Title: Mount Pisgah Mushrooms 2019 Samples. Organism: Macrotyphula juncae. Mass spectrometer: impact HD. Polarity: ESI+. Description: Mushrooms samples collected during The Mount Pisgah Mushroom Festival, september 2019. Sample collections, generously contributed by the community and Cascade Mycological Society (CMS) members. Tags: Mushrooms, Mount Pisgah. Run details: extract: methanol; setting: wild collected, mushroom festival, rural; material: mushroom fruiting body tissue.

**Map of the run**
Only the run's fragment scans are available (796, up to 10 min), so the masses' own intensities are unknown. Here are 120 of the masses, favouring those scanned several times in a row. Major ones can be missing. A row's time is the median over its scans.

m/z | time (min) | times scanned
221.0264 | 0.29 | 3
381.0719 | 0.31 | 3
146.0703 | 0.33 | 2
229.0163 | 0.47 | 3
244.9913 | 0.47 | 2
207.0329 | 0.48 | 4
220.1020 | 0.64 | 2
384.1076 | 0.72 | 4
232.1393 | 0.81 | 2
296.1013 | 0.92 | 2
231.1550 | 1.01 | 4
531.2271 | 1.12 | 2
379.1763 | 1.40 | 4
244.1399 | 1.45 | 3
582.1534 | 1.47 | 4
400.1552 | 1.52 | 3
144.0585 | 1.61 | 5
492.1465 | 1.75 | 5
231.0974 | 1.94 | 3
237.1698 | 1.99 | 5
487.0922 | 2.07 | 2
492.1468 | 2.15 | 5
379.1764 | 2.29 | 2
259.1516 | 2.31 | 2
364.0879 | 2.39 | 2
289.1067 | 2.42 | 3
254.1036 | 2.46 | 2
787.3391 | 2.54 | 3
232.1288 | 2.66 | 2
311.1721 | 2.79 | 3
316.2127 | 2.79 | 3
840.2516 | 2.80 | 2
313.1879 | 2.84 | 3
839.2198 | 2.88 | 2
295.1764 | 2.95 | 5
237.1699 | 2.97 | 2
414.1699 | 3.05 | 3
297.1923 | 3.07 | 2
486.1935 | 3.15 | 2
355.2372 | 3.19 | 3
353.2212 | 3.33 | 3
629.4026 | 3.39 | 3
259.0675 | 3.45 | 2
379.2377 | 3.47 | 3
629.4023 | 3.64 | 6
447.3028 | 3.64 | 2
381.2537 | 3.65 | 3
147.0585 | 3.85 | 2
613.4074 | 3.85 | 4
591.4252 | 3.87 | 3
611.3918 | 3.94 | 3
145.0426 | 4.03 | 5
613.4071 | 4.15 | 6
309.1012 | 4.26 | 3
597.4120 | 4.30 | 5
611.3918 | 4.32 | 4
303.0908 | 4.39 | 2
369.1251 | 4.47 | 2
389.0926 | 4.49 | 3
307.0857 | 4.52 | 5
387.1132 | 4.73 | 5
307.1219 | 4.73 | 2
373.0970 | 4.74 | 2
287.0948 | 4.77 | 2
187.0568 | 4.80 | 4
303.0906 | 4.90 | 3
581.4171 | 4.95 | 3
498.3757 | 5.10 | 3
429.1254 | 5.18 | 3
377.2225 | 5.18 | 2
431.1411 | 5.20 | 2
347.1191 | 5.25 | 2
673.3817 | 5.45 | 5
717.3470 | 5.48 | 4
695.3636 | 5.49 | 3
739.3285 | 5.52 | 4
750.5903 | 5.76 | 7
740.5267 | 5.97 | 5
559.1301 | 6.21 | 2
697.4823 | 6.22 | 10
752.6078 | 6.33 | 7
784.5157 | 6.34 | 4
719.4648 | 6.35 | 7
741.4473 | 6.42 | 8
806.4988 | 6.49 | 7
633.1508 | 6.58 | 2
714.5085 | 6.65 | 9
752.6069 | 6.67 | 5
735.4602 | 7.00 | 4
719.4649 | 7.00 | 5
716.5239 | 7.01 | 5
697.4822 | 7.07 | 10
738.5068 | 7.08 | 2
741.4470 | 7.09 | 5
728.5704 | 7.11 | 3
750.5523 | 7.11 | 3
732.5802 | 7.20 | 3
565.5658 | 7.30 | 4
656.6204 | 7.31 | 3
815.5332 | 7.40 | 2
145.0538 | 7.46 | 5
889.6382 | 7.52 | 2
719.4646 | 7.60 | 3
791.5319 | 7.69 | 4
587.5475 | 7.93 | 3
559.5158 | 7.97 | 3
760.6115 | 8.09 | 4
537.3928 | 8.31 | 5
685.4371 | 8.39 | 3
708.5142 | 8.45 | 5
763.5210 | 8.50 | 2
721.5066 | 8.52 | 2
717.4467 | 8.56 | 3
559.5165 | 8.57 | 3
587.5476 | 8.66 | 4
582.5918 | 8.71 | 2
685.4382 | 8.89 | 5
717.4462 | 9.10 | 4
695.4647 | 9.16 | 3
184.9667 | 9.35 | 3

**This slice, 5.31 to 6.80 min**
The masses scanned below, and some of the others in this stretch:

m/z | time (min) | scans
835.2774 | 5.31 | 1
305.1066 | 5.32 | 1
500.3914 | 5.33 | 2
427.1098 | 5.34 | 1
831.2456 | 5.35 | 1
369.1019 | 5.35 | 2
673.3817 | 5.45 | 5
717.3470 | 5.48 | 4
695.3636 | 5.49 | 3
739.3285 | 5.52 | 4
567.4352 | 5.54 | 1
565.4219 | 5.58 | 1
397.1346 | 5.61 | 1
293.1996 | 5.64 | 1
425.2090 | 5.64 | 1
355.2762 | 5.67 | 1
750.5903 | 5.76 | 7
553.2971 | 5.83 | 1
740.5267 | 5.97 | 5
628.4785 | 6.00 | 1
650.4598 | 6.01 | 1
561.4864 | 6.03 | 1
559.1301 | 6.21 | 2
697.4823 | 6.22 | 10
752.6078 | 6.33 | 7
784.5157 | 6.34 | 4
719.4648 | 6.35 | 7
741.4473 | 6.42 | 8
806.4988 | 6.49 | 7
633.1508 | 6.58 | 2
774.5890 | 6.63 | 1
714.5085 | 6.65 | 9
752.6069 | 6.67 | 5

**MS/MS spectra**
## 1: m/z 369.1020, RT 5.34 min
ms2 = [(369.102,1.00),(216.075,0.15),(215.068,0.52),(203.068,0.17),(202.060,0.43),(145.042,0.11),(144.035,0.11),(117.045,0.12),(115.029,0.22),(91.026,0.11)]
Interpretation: Small ions: 117.045 C7H5N2+.

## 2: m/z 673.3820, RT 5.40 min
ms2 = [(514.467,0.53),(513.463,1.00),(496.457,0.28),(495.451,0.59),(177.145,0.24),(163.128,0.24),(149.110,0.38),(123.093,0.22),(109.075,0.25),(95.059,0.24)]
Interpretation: Unassigned.

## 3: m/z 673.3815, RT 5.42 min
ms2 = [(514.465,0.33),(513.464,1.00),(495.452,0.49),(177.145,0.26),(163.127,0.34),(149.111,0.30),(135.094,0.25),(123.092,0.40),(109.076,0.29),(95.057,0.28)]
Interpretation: Small ions: 123.092 C7H11N2+, 109.076 C6H9N2+.

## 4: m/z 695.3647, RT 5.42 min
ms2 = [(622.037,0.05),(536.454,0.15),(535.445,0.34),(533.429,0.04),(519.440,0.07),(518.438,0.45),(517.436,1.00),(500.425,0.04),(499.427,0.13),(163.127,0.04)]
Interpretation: Tentative composition C44H47N4O4+. This scan alone may not settle the call. Much of the strong signal is not assigned to this ion.

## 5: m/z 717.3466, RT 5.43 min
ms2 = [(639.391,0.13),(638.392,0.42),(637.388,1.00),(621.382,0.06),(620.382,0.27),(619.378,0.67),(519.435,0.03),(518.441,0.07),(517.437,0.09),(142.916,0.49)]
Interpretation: Tentative composition C44H46N4NaO4+. Another ion of the same compound would help confirm this. Much of the strong signal is not assigned to this ion.

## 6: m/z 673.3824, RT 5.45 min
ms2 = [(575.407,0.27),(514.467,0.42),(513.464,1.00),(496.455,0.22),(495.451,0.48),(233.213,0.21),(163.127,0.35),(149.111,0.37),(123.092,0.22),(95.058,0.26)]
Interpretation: Small ions: 123.092 C7H11N2+.

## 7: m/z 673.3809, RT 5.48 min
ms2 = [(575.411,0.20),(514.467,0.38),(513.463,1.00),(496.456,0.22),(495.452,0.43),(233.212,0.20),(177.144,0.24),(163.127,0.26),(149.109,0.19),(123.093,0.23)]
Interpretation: Small ions: 123.093 C7H11N2+.

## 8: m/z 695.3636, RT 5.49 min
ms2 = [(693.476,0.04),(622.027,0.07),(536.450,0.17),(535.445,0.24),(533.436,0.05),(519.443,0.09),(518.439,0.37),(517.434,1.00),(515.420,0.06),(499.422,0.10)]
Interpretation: Tentative composition C44H47N4O4+. This scan alone may not settle the call. Much of the strong signal is not assigned to this ion.

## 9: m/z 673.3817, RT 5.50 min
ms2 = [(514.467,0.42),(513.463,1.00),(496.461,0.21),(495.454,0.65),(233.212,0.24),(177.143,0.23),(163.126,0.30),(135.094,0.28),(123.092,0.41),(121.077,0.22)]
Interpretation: Small ions: 123.092 C7H11N2+.

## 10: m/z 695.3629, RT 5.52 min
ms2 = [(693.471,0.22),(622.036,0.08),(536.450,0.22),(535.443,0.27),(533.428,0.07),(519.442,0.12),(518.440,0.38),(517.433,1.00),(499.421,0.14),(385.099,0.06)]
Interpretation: Tentative composition C44H47N4O4+. This scan alone may not settle the call. Much of the strong signal is not assigned to this ion.

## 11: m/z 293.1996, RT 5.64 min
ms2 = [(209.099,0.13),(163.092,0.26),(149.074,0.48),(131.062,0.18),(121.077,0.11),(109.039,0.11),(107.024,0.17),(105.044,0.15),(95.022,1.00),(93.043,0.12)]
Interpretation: Small ions: 105.044 C6H5N2+.

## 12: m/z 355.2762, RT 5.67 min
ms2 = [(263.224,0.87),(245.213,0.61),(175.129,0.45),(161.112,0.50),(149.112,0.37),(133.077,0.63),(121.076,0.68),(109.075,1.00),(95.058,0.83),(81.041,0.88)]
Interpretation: Small ions: 121.076 C7H9N2+.

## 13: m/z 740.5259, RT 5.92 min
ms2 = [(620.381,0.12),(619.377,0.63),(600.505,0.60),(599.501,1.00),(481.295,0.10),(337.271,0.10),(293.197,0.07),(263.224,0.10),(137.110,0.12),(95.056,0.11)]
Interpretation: phosphatidylethanolamine; PE 36:4; C41H74NO8P; [M+H]+.
Fragment ions:
m/z 263.224 C17H29NO+•
m/z 599.501 C39H67O4+

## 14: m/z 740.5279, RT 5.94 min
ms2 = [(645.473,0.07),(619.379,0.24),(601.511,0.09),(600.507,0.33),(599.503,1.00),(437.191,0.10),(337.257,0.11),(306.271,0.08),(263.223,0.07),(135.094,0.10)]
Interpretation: [M+H]+ of PE 36:4, C41H74NO8P (rule-based lipid annotation).
Fragment ions:
m/z 599.503 C39H67O4+

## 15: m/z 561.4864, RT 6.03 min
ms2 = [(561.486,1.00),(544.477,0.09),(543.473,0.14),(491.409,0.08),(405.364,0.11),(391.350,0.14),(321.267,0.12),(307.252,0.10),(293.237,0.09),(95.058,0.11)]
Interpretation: Neutral losses: H2O to 543.473.

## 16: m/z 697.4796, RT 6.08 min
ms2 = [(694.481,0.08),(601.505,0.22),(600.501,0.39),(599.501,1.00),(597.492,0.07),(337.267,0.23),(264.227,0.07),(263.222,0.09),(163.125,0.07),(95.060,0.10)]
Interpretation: Likely formula C39H69O8P ([M+H]+, ion C39H70O8P+). (p = 0.89).
Fragment ions:
m/z 263.222 C14H31O4+
m/z 599.501 C39H67O4+ (H3PO4 lost)

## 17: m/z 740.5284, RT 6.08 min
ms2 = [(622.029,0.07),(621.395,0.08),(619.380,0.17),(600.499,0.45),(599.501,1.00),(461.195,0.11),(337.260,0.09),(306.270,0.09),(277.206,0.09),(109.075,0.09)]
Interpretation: Lipid: PE 36:4 (C41H74NO8P, [M+H]+). Sum composition; the individual chains are not resolved.
Fragment ions:
m/z 599.501 C39H67O4+
m/z 600.499 C38H66NO4+

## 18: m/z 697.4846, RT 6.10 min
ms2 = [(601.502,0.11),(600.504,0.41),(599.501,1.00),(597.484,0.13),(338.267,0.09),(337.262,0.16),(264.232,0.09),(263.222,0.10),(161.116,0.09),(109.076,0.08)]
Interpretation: Likely formula C39H69O8P ([M+H]+, ion C39H70O8P+). (p = 0.92).
Fragment ions:
m/z 263.222 C14H31O4+
m/z 599.501 C39H67O4+ (H3PO4 lost)

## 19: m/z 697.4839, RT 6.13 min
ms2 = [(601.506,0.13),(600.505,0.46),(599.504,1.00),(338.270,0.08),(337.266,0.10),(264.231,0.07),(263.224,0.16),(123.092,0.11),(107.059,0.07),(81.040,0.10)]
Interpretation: Likely formula C39H69O8P ([M+H]+, ion C39H70O8P+). (p = 0.91).
Fragment ions:
m/z 599.504 C39H67O4+ (H3PO4 lost)

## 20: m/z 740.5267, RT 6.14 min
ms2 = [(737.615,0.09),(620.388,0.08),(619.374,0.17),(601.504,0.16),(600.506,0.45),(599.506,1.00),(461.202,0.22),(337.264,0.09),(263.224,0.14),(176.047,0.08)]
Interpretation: PE 36:4, C41H74NO8P, [M+H]+; phosphatidylethanolamine by its class-specific fragments. Only the total of carbons and double bonds is known.
Fragment ions:
m/z 176.047 C6H11NO3P+
m/z 263.224 C17H29NO+•
m/z 599.506 C39H67O4+

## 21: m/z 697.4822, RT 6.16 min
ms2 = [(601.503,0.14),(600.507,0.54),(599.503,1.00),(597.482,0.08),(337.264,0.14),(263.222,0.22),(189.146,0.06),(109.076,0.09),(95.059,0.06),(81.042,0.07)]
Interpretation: Likely formula C39H69O8P ([M+H]+, ion C39H70O8P+). (p = 0.91).
Fragment ions:
m/z 263.222 C14H31O4+
m/z 599.503 C39H67O4+ (H3PO4 lost)

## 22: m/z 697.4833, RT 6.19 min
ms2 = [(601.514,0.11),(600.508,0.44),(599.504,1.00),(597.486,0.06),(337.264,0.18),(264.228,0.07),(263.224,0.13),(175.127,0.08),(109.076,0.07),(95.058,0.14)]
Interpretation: Likely formula C39H69O8P ([M+H]+, ion C39H70O8P+). (p = 0.92). Likely class: Glycerophospholipids.
Fragment ions:
m/z 597.486 C39H65O4+
m/z 599.504 C39H67O4+ (H3PO4 lost)

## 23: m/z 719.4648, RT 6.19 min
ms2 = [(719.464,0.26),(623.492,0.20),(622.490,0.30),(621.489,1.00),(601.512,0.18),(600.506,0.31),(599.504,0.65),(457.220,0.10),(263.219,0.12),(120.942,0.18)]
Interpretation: Tentative composition C39H69NaO8P+.

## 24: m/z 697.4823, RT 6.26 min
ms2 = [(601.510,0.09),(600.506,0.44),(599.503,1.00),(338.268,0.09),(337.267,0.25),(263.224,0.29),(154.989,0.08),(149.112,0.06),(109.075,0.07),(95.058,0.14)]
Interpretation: Likely formula C39H69O8P ([M+H]+, ion C39H70O8P+). (p = 0.92). Likely class: Glycerophospholipids.
Fragment ions:
m/z 154.989 C6H4O3P+
m/z 599.503 C39H67O4+ (H3PO4 lost)

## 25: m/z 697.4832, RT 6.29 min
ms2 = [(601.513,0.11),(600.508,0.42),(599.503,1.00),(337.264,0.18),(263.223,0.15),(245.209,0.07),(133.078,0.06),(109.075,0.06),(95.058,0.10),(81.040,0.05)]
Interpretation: Likely formula C39H69O8P ([M+H]+, ion C39H70O8P+). (p = 0.93).
Fragment ions:
m/z 263.223 C14H31O4+
m/z 599.503 C39H67O4+ (H3PO4 lost)

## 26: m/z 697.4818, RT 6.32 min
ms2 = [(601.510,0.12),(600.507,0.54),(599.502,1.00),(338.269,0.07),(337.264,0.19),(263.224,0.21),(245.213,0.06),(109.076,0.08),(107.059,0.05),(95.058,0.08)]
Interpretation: Likely formula C39H69O8P ([M+H]+, ion C39H70O8P+). (p = 0.92).
Fragment ions:
m/z 599.502 C39H67O4+ (H3PO4 lost)

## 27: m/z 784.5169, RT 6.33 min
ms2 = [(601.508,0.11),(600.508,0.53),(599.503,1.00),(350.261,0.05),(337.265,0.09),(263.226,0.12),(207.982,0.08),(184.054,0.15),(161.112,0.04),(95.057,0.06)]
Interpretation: PS 36:4, C42H74NO10P, [M+H]+; phosphatidylserine by its class-specific fragments.
Fragment ions:
m/z 599.503 C39H67O4+

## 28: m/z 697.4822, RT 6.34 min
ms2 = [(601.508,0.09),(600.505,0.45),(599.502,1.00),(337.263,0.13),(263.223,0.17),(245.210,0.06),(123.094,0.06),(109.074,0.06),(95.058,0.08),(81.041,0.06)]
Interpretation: Likely formula C39H69O8P ([M+H]+, ion C39H70O8P+). (p = 0.93).
Fragment ions:
m/z 245.210 C14H29O3+
m/z 599.502 C39H67O4+ (H3PO4 lost)

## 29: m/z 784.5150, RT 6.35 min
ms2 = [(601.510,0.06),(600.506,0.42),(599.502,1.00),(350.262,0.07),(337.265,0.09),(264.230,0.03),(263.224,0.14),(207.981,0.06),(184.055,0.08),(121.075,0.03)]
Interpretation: phosphatidylserine; PS 36:4; C42H74NO10P; [M+H]+.
Fragment ions:
m/z 263.224 C17H29NO+•
m/z 599.502 C39H67O4+

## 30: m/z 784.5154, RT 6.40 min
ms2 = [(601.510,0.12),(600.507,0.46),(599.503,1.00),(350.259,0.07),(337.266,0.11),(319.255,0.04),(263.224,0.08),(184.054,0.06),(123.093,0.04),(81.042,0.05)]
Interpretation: Level 3: PS 36:4 | C42H74NO10P | [M+H]+. Only the total of carbons and double bonds is known.
Fragment ions:
m/z 599.503 C39H67O4+

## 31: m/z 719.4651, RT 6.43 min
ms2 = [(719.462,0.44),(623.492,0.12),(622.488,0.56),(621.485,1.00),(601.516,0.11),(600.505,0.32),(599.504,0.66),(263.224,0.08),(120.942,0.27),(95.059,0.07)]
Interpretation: A weak lead: PA 36:4, C39H69O8P, [M+Na]+. (p = 0.51).
Fragment ions:
m/z 599.504 C37H68NaO4+
m/z 621.485 C39H66NaO4+ (H3PO4 lost)
m/z 719.462 C39H69NaO8P+ (precursor)

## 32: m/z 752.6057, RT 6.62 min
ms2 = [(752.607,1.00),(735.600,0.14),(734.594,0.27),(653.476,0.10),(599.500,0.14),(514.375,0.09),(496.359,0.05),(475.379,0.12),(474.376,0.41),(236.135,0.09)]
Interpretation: Tentative composition C44H82NO8+. This spectrum alone may not be enough to confirm it.

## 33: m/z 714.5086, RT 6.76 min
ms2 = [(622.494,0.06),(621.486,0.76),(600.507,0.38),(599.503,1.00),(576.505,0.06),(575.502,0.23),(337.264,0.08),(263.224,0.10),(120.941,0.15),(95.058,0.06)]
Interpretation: Probably PE 34:3, C39H72NO8P, as [M+H]+. This scan alone may not settle the call. (p = 0.81).
Fragment ions:
m/z 575.502 C37H67O4+
m/z 621.486 C34H70O7P+ (C5H3NO lost)
m/z 622.494 C37H69NO4P+ (C2H4O4 lost)

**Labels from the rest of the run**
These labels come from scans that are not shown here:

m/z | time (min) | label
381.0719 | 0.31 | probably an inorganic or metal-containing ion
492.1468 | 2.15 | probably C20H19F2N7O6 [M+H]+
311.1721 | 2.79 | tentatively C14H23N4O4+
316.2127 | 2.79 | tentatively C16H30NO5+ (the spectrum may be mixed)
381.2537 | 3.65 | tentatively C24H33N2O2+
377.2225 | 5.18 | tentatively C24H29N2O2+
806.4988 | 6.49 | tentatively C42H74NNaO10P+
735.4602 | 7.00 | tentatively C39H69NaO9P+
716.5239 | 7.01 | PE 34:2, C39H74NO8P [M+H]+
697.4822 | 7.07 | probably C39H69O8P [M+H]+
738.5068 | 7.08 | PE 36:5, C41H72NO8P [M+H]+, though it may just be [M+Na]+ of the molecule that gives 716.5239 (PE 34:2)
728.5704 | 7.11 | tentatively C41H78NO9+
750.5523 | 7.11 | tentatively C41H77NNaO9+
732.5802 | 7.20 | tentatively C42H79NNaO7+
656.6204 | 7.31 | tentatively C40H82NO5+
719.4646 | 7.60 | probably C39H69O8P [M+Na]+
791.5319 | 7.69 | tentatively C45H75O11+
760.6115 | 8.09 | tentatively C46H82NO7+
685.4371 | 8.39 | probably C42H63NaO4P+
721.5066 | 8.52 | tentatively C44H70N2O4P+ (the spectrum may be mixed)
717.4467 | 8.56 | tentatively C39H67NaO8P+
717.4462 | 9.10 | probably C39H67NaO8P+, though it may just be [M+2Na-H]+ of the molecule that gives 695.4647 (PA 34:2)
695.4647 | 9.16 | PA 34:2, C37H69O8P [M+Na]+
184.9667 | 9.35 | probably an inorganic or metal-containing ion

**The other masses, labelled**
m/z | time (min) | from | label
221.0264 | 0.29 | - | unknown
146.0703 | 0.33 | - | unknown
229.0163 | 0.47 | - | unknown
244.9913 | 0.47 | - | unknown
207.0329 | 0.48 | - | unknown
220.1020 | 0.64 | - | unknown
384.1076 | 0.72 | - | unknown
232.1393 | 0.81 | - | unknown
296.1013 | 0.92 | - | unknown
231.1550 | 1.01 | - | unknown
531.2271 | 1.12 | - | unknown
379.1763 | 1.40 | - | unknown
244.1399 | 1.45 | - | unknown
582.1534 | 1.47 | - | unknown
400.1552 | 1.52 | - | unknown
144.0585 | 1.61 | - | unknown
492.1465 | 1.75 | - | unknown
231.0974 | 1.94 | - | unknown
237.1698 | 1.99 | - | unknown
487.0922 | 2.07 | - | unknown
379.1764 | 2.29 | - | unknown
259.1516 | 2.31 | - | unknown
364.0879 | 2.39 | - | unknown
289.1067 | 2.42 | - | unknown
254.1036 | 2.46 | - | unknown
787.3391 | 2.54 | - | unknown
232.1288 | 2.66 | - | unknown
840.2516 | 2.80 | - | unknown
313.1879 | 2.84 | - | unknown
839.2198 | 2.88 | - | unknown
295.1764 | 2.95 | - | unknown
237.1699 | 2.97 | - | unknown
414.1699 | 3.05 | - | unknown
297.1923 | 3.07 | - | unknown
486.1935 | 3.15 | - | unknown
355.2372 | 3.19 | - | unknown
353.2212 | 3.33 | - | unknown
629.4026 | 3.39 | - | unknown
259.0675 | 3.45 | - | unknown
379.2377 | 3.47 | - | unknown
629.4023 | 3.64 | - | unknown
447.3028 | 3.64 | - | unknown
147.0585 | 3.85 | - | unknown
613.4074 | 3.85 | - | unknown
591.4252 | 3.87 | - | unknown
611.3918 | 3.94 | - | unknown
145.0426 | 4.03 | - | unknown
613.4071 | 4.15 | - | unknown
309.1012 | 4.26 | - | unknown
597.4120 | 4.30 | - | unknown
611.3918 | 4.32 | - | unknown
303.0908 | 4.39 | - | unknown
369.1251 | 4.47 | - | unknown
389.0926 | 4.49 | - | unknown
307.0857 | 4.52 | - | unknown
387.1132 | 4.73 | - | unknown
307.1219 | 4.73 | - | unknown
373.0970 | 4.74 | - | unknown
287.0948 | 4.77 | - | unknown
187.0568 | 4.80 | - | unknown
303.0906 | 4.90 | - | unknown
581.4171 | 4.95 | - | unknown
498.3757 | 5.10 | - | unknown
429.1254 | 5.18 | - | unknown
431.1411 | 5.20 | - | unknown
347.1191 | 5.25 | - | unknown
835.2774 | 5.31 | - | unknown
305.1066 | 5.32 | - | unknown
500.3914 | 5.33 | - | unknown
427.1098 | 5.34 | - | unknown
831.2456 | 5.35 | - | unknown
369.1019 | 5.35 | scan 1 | unknown
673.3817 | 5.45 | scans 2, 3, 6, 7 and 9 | unknown
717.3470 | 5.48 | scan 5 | tentatively C44H46N4NaO4+ (the spectrum may be mixed)
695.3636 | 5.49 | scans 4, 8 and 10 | tentatively C44H47N4O4+ (the spectrum may be mixed)
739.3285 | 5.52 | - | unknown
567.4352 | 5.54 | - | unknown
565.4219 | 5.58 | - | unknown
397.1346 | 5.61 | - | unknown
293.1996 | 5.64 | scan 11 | unknown
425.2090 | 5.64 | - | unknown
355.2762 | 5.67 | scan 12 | unknown
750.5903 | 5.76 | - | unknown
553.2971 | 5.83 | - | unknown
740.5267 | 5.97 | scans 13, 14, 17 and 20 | PE 36:4, C41H74NO8P [M+H]+
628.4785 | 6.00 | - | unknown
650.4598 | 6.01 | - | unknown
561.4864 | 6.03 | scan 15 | unknown
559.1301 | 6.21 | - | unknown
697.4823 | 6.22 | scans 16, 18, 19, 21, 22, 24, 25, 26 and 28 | probably C39H69O8P [M+H]+
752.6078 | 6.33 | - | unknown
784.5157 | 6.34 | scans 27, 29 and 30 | PS 36:4, C42H74NO10P [M+H]+
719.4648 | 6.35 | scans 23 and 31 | tentatively PA 36:4, C39H69O8P [M+Na]+
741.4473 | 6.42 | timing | probably [M+2Na-H]+ of the molecule that gives 719.4648 (tentatively PA 36:4)
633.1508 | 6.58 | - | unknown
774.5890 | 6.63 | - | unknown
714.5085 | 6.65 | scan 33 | likely PE 34:3, C39H72NO8P [M+H]+
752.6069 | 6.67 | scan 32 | tentatively C44H82NO8+
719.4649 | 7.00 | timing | probably [M+Na]+ of the molecule that gives 697.4822 (C39H69O8P)
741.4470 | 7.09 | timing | probably [M+2Na-H]+ of the molecule that gives 697.4822 (C39H69O8P)
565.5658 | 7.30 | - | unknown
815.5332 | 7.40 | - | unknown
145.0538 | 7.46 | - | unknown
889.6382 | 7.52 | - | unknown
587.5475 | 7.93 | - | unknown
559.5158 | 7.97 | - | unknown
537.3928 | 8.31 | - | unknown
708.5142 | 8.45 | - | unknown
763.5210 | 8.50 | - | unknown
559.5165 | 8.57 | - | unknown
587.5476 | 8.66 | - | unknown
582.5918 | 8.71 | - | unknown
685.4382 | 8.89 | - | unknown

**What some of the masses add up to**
- At 6.35 min, 2 masses probably come from one molecule, tentatively PA 36:4 (C39H69O8P): 719.4648 [M+Na]+ and 741.4473 [M+2Na-H]+.
- At 7.07 min, 3 masses probably come from one molecule, C39H69O8P: 697.4822 [M+H]+, 719.4649 [M+Na]+ and 741.4470 [M+2Na-H]+.